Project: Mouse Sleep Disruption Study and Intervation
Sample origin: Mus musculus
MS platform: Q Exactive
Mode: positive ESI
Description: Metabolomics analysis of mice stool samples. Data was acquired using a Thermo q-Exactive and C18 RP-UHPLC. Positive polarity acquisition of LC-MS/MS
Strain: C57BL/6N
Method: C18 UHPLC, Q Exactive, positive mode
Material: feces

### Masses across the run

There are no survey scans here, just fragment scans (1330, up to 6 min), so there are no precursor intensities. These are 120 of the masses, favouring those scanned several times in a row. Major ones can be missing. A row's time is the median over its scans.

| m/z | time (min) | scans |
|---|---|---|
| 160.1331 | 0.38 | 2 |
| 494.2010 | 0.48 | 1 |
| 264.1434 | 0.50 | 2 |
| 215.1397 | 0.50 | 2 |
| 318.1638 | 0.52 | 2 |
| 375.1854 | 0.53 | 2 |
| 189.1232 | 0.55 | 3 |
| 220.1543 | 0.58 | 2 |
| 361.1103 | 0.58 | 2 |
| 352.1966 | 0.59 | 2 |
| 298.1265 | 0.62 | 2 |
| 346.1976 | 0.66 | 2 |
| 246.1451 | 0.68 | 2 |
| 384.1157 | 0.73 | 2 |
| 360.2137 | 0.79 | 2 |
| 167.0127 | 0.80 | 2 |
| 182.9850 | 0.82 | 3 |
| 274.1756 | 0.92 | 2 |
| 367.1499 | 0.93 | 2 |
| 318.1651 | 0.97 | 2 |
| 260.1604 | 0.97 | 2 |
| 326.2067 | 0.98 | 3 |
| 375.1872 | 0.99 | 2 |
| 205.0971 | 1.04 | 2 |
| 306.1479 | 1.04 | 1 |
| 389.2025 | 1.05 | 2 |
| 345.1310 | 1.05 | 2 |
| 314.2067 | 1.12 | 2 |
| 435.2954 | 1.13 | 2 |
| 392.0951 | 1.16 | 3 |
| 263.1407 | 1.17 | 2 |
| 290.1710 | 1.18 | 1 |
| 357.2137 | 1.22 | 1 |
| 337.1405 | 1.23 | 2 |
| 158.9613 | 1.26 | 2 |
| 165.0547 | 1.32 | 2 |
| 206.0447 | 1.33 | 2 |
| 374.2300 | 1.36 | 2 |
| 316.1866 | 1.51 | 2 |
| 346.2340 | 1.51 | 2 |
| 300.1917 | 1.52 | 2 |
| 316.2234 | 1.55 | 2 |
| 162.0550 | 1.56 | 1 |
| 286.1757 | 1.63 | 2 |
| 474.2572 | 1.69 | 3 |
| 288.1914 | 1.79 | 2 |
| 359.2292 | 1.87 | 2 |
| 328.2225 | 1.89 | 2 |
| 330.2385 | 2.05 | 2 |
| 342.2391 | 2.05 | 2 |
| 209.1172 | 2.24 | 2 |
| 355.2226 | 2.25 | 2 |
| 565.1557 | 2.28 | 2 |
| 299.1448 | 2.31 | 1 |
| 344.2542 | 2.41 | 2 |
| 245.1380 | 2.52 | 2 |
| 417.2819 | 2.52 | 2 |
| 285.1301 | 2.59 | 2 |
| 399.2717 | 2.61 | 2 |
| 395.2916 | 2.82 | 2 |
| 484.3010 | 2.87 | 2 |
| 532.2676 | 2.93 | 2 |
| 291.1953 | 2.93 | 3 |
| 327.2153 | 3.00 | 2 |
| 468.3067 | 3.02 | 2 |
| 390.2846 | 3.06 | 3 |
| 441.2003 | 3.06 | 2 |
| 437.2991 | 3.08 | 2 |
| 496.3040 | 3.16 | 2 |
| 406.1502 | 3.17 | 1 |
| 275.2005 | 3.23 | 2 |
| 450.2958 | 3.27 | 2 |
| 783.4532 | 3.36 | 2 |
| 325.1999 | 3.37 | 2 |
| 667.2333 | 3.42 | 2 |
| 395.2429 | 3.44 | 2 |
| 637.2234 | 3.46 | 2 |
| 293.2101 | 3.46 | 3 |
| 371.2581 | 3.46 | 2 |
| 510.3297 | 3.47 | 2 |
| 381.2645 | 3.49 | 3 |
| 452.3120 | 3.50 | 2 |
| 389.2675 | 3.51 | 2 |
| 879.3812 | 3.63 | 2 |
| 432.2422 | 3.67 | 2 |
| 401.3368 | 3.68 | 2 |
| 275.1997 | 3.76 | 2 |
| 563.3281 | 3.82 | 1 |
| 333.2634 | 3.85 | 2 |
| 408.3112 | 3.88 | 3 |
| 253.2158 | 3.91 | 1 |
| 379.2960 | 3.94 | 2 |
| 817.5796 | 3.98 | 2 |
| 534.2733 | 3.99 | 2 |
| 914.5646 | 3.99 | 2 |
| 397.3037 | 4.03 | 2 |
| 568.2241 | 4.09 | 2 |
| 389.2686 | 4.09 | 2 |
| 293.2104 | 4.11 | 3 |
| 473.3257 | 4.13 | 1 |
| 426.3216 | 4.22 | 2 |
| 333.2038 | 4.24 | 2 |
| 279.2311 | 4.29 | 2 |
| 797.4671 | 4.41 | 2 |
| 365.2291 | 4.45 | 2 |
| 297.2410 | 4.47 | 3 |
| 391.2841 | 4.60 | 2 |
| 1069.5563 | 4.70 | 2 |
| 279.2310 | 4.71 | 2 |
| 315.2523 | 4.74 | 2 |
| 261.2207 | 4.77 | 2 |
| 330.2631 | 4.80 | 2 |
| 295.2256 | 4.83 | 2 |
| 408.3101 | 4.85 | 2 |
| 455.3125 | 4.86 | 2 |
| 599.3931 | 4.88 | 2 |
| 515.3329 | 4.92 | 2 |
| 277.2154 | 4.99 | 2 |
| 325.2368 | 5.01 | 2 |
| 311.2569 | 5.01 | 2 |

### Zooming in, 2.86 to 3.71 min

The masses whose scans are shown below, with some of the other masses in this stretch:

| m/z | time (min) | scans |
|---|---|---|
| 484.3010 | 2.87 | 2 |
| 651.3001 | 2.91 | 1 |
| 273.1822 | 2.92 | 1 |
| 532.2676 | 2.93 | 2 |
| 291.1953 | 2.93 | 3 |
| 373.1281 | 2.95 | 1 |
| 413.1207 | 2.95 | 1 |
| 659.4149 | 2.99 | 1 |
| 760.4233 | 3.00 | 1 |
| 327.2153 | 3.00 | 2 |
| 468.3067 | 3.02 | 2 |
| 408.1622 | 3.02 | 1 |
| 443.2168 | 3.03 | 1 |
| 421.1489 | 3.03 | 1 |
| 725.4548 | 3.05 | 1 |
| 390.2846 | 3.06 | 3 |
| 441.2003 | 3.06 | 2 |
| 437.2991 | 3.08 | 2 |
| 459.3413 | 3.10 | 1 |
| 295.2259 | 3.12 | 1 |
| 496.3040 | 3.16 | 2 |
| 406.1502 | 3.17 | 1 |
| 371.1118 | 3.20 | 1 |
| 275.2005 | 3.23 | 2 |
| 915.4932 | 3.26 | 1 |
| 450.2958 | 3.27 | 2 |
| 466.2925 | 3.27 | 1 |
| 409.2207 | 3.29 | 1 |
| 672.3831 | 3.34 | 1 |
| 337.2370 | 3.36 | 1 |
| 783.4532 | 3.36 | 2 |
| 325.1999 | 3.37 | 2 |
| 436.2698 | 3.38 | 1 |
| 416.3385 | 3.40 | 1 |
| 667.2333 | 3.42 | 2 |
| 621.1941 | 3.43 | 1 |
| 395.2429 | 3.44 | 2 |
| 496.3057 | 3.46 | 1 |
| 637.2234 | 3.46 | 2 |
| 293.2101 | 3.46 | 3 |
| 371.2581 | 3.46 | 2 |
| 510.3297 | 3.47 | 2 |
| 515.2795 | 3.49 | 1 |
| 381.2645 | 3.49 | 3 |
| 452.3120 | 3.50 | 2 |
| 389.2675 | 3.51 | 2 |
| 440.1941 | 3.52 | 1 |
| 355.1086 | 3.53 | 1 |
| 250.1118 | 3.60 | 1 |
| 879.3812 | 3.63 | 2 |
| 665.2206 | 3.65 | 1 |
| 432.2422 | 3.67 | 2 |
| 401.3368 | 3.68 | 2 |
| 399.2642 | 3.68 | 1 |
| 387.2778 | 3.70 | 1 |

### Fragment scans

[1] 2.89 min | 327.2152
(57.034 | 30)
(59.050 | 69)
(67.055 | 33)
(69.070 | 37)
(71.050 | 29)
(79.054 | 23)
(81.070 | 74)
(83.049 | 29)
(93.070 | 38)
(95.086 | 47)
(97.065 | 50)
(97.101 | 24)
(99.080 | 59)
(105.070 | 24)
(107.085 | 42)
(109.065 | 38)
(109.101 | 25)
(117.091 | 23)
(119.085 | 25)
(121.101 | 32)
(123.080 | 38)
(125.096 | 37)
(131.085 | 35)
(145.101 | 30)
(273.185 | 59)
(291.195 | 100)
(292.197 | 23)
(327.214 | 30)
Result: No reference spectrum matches. No formula scored well. Precursor loses 2 H2O to 291.195, 3 H2O to 273.185. By mass alone: 145.101 C11H13+, 131.085 C10H11+, 121.101 C9H13+, 119.085 C9H11+, 109.101 C8H13+, 107.085 C8H11+, 105.070 C8H9+, 97.101 C7H13+, 95.086 C7H11+, 93.070 C7H9+, 81.070 C6H9+, 79.054 C6H7+, 71.050 C4H7O+, 69.070 C5H9+, 67.055 C5H7+, 59.050 C3H7O+, 57.034 C3H5O+.

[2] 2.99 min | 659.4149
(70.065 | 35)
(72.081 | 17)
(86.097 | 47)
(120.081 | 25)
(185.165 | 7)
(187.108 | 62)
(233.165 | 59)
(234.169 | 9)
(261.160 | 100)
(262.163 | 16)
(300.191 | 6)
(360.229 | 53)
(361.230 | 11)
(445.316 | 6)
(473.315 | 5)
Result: C34H55N6O7+; most likely C34H54N6O7 as [M+H]+. No structure assigned.
Peak assignments:
m/z 360.229 C20H30N3O3+
m/z 300.191 C14H26N3O4+
m/z 261.160 C15H21N2O2+
m/z 233.165 C14H21N2O+
m/z 187.108 C8H15N2O3+
m/z 185.165 C10H21N2O+
m/z 120.081 C8H10N+
m/z 86.097 C5H12N+
m/z 72.081 C4H10N+
m/z 70.065 C4H8N+

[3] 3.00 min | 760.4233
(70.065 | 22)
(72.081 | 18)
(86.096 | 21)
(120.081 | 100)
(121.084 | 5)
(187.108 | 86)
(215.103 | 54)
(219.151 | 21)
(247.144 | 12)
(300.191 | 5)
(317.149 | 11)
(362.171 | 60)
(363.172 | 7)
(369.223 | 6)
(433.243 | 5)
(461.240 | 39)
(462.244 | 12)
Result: C37H58N7O10+; most likely C37H57N7O10 as [M+H]+. No structure assigned.
Peak assignments:
m/z 247.144 C14H19N2O2+
m/z 187.108 C8H15N2O3+
m/z 120.081 C8H10N+
m/z 86.096 C5H12N+
m/z 72.081 C4H10N+
m/z 70.065 C4H8N+

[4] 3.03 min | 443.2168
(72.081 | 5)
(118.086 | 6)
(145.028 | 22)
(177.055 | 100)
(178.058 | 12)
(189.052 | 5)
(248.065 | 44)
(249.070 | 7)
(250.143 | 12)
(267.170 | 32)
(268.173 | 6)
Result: Ion formula C24H31N2O6+; adduct and structure open.
Peak assignments:
m/z 267.170 C14H23N2O3+
m/z 250.143 C14H20NO3+
m/z 177.055 C10H9O3+
m/z 145.028 C9H5O2+
m/z 118.086 C5H12NO2+
m/z 72.081 C4H10N+

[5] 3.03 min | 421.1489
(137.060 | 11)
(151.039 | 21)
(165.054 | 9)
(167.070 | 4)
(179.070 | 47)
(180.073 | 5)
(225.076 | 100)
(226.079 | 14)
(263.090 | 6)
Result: Ion formula C21H25O9+; adduct and structure open.
Peak assignments:
m/z 263.090 C14H15O5+
m/z 225.076 C11H13O5+
m/z 179.070 C10H11O3+
m/z 167.070 C9H11O3+
m/z 165.054 C9H9O3+
m/z 151.039 C8H7O3+
m/z 137.060 C8H9O2+

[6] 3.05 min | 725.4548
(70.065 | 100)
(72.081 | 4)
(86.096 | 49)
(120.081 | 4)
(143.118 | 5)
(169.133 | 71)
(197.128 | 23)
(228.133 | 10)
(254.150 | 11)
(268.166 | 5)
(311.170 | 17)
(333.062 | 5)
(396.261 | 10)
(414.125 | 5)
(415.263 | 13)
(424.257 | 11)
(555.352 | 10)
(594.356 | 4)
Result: C34H61N8O9+; most likely C34H60N8O9 as [M+H]+. No structure assigned.
Peak assignments:
m/z 424.257 C20H34N5O5+
m/z 414.125 C15H20N5O9+
m/z 268.166 C13H22N3O3+
m/z 254.150 C12H20N3O3+
m/z 228.133 C10H18N3O3+
m/z 197.128 C10H17N2O2+
m/z 169.133 C9H17N2O+
m/z 143.118 C7H15N2O+
m/z 120.081 C8H10N+
m/z 86.096 C5H12N+
m/z 72.081 C4H10N+
m/z 70.065 C4H8N+

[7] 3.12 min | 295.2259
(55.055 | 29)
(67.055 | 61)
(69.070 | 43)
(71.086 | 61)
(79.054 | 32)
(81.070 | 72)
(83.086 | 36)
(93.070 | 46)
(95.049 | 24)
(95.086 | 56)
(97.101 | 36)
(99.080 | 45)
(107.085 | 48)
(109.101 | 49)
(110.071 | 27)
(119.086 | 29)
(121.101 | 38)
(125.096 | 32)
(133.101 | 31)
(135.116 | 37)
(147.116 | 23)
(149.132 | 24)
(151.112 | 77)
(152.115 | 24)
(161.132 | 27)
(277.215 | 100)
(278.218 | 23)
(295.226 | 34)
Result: Lipid FA 18:3;O (C18H30O3, [M+H]+), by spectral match.
Peak assignments:
m/z 295.226 C18H31O3+ (precursor)
m/z 277.215 C18H29O2+ loss of H2O
m/z 161.132 C12H17+
m/z 151.112 C10H15O+
m/z 149.132 C11H17+
m/z 147.116 C11H15+
m/z 135.116 C10H15+
m/z 133.101 C10H13+
m/z 125.096 C8H13O+
m/z 121.101 C9H13+
m/z 119.086 C9H11+
m/z 109.101 C8H13+
m/z 107.085 C8H11+
m/z 99.080 C6H11O+
m/z 97.101 C7H13+
m/z 95.086 C7H11+
m/z 95.049 C6H7O+
m/z 93.070 C7H9+
m/z 83.086 C6H11+
m/z 81.070 C6H9+
m/z 79.054 C6H7+
m/z 71.086 C5H11+
m/z 69.070 C5H9+
m/z 67.055 C5H7+
m/z 55.055 C4H7+

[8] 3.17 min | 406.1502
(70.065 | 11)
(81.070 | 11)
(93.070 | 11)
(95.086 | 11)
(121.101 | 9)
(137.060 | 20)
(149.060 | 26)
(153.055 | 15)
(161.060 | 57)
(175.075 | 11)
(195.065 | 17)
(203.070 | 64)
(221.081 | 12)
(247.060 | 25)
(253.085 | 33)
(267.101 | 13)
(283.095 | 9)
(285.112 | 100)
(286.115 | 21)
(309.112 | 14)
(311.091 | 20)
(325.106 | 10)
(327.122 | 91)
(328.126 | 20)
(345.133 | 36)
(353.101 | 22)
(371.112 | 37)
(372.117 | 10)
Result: C20H24NO8+; most likely C20H20O8 as [M+NH4]+. No structure assigned.
Possible structures for C20H20O8 [M+NH4]+ (probability):
COc1cc(C2Oc3c(OC)cc(CCC(=O)O)cc3C2C(=O)O)ccc1O (in silico) 12%
COc1cc(C2OC(O)C3C(c4ccc(O)c(OC)c4)OC(=O)C23)ccc1O 4%
COc1cc(C2c3cc(O)c(OC)cc3C(CC(=O)O)C2C(=O)O)ccc1O 4%
something else 80%
Peak assignments:
m/z 371.112 C20H19O7+ loss of H2O + NH3
m/z 353.101 C20H17O6+ loss of 2 H2O + NH3
m/z 345.133 C19H21O6+ loss of CH3NO2
m/z 327.122 C19H19O5+ loss of CH5NO3
m/z 325.106 C19H17O5+
m/z 311.091 C18H15O5+
m/z 309.112 C19H17O4+
m/z 285.112 C17H17O4+
m/z 283.095 C17H15O4+
m/z 267.101 C17H15O3+
m/z 253.085 C16H13O3+
m/z 247.060 C13H11O5+
m/z 221.081 C12H13O4+
m/z 203.070 C12H11O3+
m/z 195.065 C10H11O4+
m/z 175.075 C11H11O2+
m/z 161.060 C10H9O2+
m/z 153.055 C8H9O3+
m/z 149.060 C9H9O2+
m/z 137.060 C8H9O2+
m/z 121.101 C9H13+
m/z 95.086 C7H11+
m/z 93.070 C7H9+
m/z 81.070 C6H9+

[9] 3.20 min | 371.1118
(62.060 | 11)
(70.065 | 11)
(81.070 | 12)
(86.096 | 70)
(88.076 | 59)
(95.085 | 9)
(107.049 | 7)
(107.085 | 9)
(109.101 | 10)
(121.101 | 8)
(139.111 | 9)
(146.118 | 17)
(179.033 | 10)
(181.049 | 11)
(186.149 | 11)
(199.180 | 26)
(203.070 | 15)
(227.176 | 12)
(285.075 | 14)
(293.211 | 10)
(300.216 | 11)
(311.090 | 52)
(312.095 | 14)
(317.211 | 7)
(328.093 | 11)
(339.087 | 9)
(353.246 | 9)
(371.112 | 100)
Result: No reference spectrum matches. No formula scored well. Precursor loses CH4O to 339.087, C2H4O2 to 311.090. By mass alone: 121.101 C9H13+, 109.101 C8H13+, 107.085 C8H11+, 95.085 C7H11+, 88.076 C4H10NO+, 86.096 C5H12N+, 81.070 C6H9+, 70.065 C4H8N+, 62.060 C2H8NO+. Commonly read as 86.096 (leucine or isoleucine immonium), 70.065 (proline immonium), though other structures fit.

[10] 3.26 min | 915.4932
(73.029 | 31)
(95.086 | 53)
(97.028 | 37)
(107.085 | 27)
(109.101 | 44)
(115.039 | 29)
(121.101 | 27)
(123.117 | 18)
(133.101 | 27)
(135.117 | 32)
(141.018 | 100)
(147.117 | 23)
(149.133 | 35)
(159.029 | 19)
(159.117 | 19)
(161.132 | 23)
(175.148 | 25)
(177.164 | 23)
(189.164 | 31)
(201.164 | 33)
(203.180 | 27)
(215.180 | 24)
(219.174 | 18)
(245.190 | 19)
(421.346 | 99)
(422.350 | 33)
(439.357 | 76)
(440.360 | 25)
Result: Ion formula C46H75O18+; adduct and structure open.
Peak assignments:
m/z 439.357 C30H47O2+
m/z 421.346 C30H45O+
m/z 245.190 C17H25O+
m/z 219.174 C15H23O+
m/z 215.180 C16H23+
m/z 203.180 C15H23+
m/z 201.164 C15H21+
m/z 189.164 C14H21+
m/z 177.164 C13H21+
m/z 175.148 C13H19+
m/z 161.132 C12H17+
m/z 159.117 C12H15+
m/z 159.029 C6H7O5+
m/z 149.133 C11H17+
m/z 147.117 C11H15+
m/z 141.018 C6H5O4+
m/z 135.117 C10H15+
m/z 133.101 C10H13+
m/z 123.117 C9H15+
m/z 121.101 C9H13+
m/z 115.039 C5H7O3+
m/z 109.101 C8H13+
m/z 107.085 C8H11+
m/z 97.028 C5H5O2+
m/z 95.086 C7H11+
m/z 73.029 C3H5O2+

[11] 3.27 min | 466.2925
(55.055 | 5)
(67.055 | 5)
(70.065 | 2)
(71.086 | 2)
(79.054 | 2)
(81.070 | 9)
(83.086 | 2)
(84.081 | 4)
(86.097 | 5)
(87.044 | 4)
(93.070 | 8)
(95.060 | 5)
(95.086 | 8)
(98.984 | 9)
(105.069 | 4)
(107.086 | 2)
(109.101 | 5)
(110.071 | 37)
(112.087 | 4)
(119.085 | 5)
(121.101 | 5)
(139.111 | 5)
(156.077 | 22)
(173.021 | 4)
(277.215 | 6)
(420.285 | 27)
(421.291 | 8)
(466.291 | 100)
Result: Best ion formula, uncertain: C24H40N3O6+.
Peak assignments:
m/z 466.291 C24H40N3O6+ (precursor)
m/z 420.285 C23H38N3O4+ loss of CH2O2
m/z 156.077 C6H10N3O2+
m/z 139.111 C9H15O+
m/z 121.101 C9H13+
m/z 119.085 C9H11+
m/z 112.087 C5H10N3+
m/z 110.071 C5H8N3+
m/z 109.101 C8H13+
m/z 107.086 C8H11+
m/z 105.069 C8H9+
m/z 95.086 C7H11+
m/z 95.060 C5H7N2+
m/z 93.070 C7H9+
m/z 87.044 C4H7O2+
m/z 86.097 C5H12N+
m/z 84.081 C5H10N+
m/z 83.086 C6H11+
m/z 81.070 C6H9+
m/z 79.054 C6H7+
m/z 71.086 C5H11+
m/z 70.065 C4H8N+
m/z 67.055 C5H7+
m/z 55.055 C4H7+

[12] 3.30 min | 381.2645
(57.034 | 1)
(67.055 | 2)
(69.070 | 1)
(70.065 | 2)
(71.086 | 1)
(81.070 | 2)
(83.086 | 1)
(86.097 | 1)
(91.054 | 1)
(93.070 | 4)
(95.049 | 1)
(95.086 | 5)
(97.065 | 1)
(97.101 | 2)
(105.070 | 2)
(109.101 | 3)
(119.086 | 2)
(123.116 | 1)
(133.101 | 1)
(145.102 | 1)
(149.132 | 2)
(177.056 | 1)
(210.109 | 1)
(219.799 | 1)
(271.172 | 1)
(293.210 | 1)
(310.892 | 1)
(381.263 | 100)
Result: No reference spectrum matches. Candidate ion formulas, none certain: C23H33N4O+ 0.10. By mass alone: 149.132 C11H17+, 145.102 C11H13+, 133.101 C10H13+, 123.116 C9H15+, 119.086 C9H11+, 109.101 C8H13+, 105.070 C8H9+, 97.101 C7H13+, 97.065 C6H9O+, 95.086 C7H11+, 93.070 C7H9+, 91.054 C7H7+, 86.097 C5H12N+, 83.086 C6H11+, 81.070 C6H9+, 71.086 C5H11+, 70.065 C4H8N+, 69.070 C5H9+, 67.055 C5H7+, 57.034 C3H5O+. Commonly read as 91.054 (benzyl or tropylium), 86.097 (leucine or isoleucine immonium), 70.065 (proline immonium), though other structures fit.

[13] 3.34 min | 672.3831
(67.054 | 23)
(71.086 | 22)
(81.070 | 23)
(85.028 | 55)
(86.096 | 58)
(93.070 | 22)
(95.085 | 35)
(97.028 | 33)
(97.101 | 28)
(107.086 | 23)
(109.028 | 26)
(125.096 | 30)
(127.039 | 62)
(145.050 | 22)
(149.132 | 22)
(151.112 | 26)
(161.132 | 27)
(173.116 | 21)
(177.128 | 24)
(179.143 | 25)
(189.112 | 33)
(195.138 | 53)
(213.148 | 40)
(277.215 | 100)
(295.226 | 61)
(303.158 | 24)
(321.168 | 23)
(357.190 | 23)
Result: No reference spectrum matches. No formula scored well. By mass alone: 161.132 C12H17+, 149.132 C11H17+, 107.086 C8H11+, 97.101 C7H13+, 95.085 C7H11+, 93.070 C7H9+, 86.096 C5H12N+, 85.028 C4H5O2+, 81.070 C6H9+, 71.086 C5H11+, 67.054 C5H7+. Commonly read as 86.096 (leucine or isoleucine immonium), though other structures fit.

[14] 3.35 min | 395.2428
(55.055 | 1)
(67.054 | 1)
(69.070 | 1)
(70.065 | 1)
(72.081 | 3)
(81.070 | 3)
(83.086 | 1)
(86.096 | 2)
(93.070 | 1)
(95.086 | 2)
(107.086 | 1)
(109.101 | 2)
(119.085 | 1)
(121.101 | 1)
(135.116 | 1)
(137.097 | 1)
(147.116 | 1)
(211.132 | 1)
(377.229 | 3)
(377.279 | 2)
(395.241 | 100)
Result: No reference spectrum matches. No formula scored well. By mass alone: 147.116 C11H15+, 137.097 C9H13O+, 135.116 C10H15+, 121.101 C9H13+, 119.085 C9H11+, 109.101 C8H13+, 107.086 C8H11+, 95.086 C7H11+, 93.070 C7H9+, 86.096 C5H12N+, 83.086 C6H11+, 81.070 C6H9+, 72.081 C4H10N+, 70.065 C4H8N+, 69.070 C5H9+, 67.054 C5H7+, 55.055 C4H7+. Commonly read as 86.096 (leucine or isoleucine immonium), 70.065 (proline immonium), though other structures fit.

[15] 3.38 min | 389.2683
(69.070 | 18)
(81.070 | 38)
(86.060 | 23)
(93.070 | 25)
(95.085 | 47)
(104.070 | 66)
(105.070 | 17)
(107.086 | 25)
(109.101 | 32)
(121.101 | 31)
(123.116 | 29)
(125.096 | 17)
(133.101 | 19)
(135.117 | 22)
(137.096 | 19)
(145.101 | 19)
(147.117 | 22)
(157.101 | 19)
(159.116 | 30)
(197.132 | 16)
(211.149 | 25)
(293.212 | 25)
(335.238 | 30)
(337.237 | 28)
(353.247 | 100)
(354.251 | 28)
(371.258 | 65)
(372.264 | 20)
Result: Best ion formula, uncertain: C24H37O4+.
Peak assignments:
m/z 371.258 C24H35O3+ loss of H2O
m/z 353.247 C24H33O2+ loss of 2 H2O
m/z 337.237 C20H33O4+ loss of C4H4
m/z 335.238 C24H31O+ loss of 3 H2O
m/z 293.212 C18H29O3+ loss of C6H8O
m/z 211.149 C16H19+
m/z 197.132 C15H17+
m/z 159.116 C12H15+
m/z 157.101 C12H13+
m/z 147.117 C11H15+
m/z 145.101 C11H13+
m/z 137.096 C9H13O+
m/z 135.117 C10H15+
m/z 133.101 C10H13+
m/z 125.096 C8H13O+
m/z 123.116 C9H15+
m/z 121.101 C9H13+
m/z 109.101 C8H13+
m/z 107.086 C8H11+
m/z 105.070 C8H9+
m/z 95.085 C7H11+
m/z 93.070 C7H9+
m/z 81.070 C6H9+
m/z 69.070 C5H9+

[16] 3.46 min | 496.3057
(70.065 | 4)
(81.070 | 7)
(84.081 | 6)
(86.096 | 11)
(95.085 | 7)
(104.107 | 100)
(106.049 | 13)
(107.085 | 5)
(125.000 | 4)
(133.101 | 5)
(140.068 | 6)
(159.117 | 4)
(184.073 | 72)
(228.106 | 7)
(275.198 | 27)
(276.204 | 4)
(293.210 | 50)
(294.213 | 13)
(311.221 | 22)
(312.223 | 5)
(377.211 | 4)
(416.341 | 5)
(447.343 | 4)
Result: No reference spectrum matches. No formula scored well. By mass alone: 106.049 C3H8NO3+, 104.107 C5H14NO+, 95.085 C7H11+, 86.096 C5H12N+, 84.081 C5H10N+, 81.070 C6H9+. Commonly read as 104.107 (choline), though other structures fit.

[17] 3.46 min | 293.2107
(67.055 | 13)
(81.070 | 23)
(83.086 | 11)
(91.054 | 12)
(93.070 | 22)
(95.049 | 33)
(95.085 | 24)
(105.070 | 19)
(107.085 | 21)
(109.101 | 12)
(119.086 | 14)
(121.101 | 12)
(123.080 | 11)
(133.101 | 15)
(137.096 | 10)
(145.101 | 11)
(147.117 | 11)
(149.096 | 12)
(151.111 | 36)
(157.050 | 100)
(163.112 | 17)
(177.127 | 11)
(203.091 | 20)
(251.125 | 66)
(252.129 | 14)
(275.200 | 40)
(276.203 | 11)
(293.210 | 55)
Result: Ion formula C18H29O3+; adduct and structure open.
Peak assignments:
m/z 293.210 C18H29O3+ (precursor)
m/z 275.200 C18H27O2+ loss of H2O
m/z 177.127 C12H17O+
m/z 163.112 C11H15O+
m/z 151.111 C10H15O+
m/z 149.096 C10H13O+
m/z 147.117 C11H15+
m/z 145.101 C11H13+
m/z 137.096 C9H13O+
m/z 133.101 C10H13+
m/z 123.080 C8H11O+
m/z 121.101 C9H13+
m/z 119.086 C9H11+
m/z 109.101 C8H13+
m/z 107.085 C8H11+
m/z 105.070 C8H9+
m/z 95.085 C7H11+
m/z 95.049 C6H7O+
m/z 93.070 C7H9+
m/z 91.054 C7H7+
m/z 83.086 C6H11+
m/z 81.070 C6H9+
m/z 67.055 C5H7+

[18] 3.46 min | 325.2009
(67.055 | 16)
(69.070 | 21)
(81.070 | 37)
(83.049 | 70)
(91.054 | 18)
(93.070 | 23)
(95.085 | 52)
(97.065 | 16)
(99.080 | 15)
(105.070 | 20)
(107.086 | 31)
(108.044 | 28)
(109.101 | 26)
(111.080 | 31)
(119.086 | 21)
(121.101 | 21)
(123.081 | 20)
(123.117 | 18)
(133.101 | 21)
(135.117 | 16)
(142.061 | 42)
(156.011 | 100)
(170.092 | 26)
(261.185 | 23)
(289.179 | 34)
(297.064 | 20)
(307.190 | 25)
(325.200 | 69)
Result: Best ion formula, uncertain: C18H29O5+. A better scan would help confirm this.
Peak assignments:
m/z 325.200 C18H29O5+ (precursor)
m/z 307.190 C18H27O4+ loss of H2O
m/z 289.179 C18H25O3+ loss of 2 H2O
m/z 261.185 C17H25O2+ loss of CH2O2 + H2O
m/z 135.117 C10H15+
m/z 133.101 C10H13+
m/z 123.117 C9H15+
m/z 123.081 C8H11O+
m/z 121.101 C9H13+
m/z 119.086 C9H11+
m/z 111.080 C7H11O+
m/z 109.101 C8H13+
m/z 107.086 C8H11+
m/z 105.070 C8H9+
m/z 99.080 C6H11O+
m/z 97.065 C6H9O+
m/z 95.085 C7H11+
m/z 93.070 C7H9+
m/z 91.054 C7H7+
m/z 83.049 C5H7O+
m/z 81.070 C6H9+
m/z 69.070 C5H9+
m/z 67.055 C5H7+

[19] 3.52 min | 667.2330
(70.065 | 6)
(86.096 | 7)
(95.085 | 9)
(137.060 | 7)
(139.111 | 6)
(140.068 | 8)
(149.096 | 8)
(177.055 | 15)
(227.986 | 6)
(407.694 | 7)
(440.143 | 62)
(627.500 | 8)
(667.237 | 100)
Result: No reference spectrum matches. Candidate ion formulas, none certain: C30H39N2O15+ 0.08. By mass alone: 149.096 C10H13O+, 95.085 C7H11+, 86.096 C5H12N+, 70.065 C4H8N+.

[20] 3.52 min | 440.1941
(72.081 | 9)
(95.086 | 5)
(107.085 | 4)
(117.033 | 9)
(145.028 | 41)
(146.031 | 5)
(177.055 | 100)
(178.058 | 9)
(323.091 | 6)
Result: Reads as metal adduct ion.

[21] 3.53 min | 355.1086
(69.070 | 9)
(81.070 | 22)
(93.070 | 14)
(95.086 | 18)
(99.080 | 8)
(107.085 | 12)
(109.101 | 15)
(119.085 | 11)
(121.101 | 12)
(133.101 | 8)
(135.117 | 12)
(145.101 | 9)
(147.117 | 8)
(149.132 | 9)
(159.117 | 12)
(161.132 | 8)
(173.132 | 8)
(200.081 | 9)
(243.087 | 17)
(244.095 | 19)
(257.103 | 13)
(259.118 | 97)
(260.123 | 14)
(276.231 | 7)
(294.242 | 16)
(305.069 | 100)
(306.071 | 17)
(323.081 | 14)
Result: C14H19N4O5S+; most likely C14H18N4O5S as [M+H]+. No structure assigned.
Peak assignments:
m/z 323.081 C13H15N4O4S+ loss of CH4O
m/z 305.069 C13H13N4O3S+
m/z 259.118 C13H15N4O2+ loss of CH4O3S
m/z 257.103 C13H13N4O2+
m/z 244.095 C12H12N4O2+•
m/z 243.087 C12H11N4O2+
m/z 200.081 C11H10N3O+
m/z 161.132 C12H17+
m/z 159.117 C12H15+
m/z 149.132 C11H17+
m/z 147.117 C11H15+
m/z 145.101 C11H13+
m/z 135.117 C10H15+
m/z 133.101 C10H13+
m/z 121.101 C9H13+
m/z 119.085 C9H11+
m/z 109.101 C8H13+
m/z 107.085 C8H11+
m/z 99.080 C6H11O+
m/z 95.086 C7H11+
m/z 93.070 C7H9+
m/z 81.070 C6H9+
m/z 69.070 C5H9+

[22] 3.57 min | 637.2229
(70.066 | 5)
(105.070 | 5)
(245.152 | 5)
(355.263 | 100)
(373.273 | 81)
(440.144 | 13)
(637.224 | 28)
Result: Best ion formula, uncertain: C32H38NaO12+. A better scan would help confirm this.
Possible structures for C32H38O12 [M+Na]+ (probability):
buddlenol C, COc1cc(C(O)C(CO)Oc2c(OC)cc(C3OCC4C(c5cc(OC)c(O)c(OC)c5)OCC34)cc2OC)ccc1O 21%
something else 79%
Peak assignments:
m/z 637.224 C32H38NaO12+ (precursor)
m/z 355.263 C24H35O2+
m/z 105.070 C8H9+

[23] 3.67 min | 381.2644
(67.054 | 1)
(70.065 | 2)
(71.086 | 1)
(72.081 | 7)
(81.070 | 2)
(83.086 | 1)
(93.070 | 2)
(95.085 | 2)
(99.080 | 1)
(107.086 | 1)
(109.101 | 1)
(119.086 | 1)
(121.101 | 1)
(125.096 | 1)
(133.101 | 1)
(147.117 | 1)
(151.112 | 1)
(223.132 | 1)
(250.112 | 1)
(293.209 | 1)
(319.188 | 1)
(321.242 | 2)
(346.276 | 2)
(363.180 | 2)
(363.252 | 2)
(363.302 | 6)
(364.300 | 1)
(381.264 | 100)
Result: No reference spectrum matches. No formula scored well. Precursor loses C2H4O2 to 321.242. By mass alone: 147.117 C11H15+, 133.101 C10H13+, 125.096 C8H13O+, 121.101 C9H13+, 119.086 C9H11+, 109.101 C8H13+, 107.086 C8H11+, 95.085 C7H11+, 93.070 C7H9+, 83.086 C6H11+, 81.070 C6H9+, 72.081 C4H10N+, 71.086 C5H11+, 70.065 C4H8N+, 67.054 C5H7+. Commonly read as 70.065 (proline immonium), though other structures fit.

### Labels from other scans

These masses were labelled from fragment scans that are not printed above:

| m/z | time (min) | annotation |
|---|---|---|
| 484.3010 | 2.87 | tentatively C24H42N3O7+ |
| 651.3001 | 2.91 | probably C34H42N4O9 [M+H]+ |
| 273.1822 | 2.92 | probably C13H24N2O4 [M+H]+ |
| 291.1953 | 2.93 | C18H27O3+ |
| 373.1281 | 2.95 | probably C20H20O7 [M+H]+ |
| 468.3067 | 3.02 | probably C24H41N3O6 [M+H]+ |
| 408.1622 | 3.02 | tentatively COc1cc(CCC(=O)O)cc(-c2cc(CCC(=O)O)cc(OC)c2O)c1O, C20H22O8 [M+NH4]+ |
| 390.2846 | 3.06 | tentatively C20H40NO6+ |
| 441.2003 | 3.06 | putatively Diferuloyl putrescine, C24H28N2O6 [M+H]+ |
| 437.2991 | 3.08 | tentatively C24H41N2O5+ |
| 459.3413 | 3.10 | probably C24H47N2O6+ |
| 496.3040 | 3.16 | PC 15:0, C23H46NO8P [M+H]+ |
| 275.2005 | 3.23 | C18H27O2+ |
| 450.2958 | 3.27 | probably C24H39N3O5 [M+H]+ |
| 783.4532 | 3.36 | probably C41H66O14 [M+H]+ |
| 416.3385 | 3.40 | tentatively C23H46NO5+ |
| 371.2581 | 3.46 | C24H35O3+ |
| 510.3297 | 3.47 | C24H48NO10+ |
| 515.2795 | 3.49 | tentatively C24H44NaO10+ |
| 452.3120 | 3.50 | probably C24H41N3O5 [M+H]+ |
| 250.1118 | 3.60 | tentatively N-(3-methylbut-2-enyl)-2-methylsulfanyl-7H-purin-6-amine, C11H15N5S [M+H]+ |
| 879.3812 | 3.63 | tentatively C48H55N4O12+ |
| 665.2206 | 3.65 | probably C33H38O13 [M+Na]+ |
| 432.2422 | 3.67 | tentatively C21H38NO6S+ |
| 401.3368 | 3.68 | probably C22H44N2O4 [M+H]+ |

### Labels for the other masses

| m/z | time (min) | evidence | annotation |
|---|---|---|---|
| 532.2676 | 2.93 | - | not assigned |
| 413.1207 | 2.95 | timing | probably [M+Na]+ of the molecule that gives 408.1622 (C20H22O8) |
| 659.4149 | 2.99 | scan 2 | probably C34H54N6O7 [M+H]+ |
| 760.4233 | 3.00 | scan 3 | probably C37H57N7O10 [M+H]+ |
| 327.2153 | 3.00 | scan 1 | not assigned |
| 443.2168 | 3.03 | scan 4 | C24H31N2O6+ |
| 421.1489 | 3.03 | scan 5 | C21H25O9+ |
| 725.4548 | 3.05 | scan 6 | probably C34H60N8O9 [M+H]+ |
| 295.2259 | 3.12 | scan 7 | putatively FA 18:3;O, C18H30O3 [M+H]+ |
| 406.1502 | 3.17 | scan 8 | probably C20H20O8 [M+NH4]+ |
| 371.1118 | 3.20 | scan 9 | not assigned |
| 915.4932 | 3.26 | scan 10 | C46H75O18+ |
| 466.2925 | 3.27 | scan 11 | tentatively C24H40N3O6+ |
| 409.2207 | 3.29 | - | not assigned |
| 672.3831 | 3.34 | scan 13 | not assigned |
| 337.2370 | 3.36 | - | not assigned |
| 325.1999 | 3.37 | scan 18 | tentatively C18H29O5+ |
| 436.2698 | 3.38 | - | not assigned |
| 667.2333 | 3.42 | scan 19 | not assigned |
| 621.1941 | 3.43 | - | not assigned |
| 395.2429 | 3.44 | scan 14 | not assigned |
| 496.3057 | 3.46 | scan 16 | not assigned |
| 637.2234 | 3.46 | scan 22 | tentatively C32H38NaO12+ |
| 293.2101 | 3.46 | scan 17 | C18H29O3+ |
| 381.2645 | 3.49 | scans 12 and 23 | not assigned |
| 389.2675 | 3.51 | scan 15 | tentatively C24H37O4+ |
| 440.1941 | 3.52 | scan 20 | probably a metal adduct ion |
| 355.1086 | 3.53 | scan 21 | probably C14H18N4O5S [M+H]+ |
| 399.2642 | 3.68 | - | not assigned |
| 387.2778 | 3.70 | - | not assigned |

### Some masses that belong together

- At 3.02 min, 2 masses probably come from one molecule, tentatively COc1cc(CCC(=O)O)cc(-c2cc(CCC(=O)O)cc(OC)c2O)c1O (C20H22O8): 408.1622 [M+NH4]+ and 413.1207 [M+Na]+.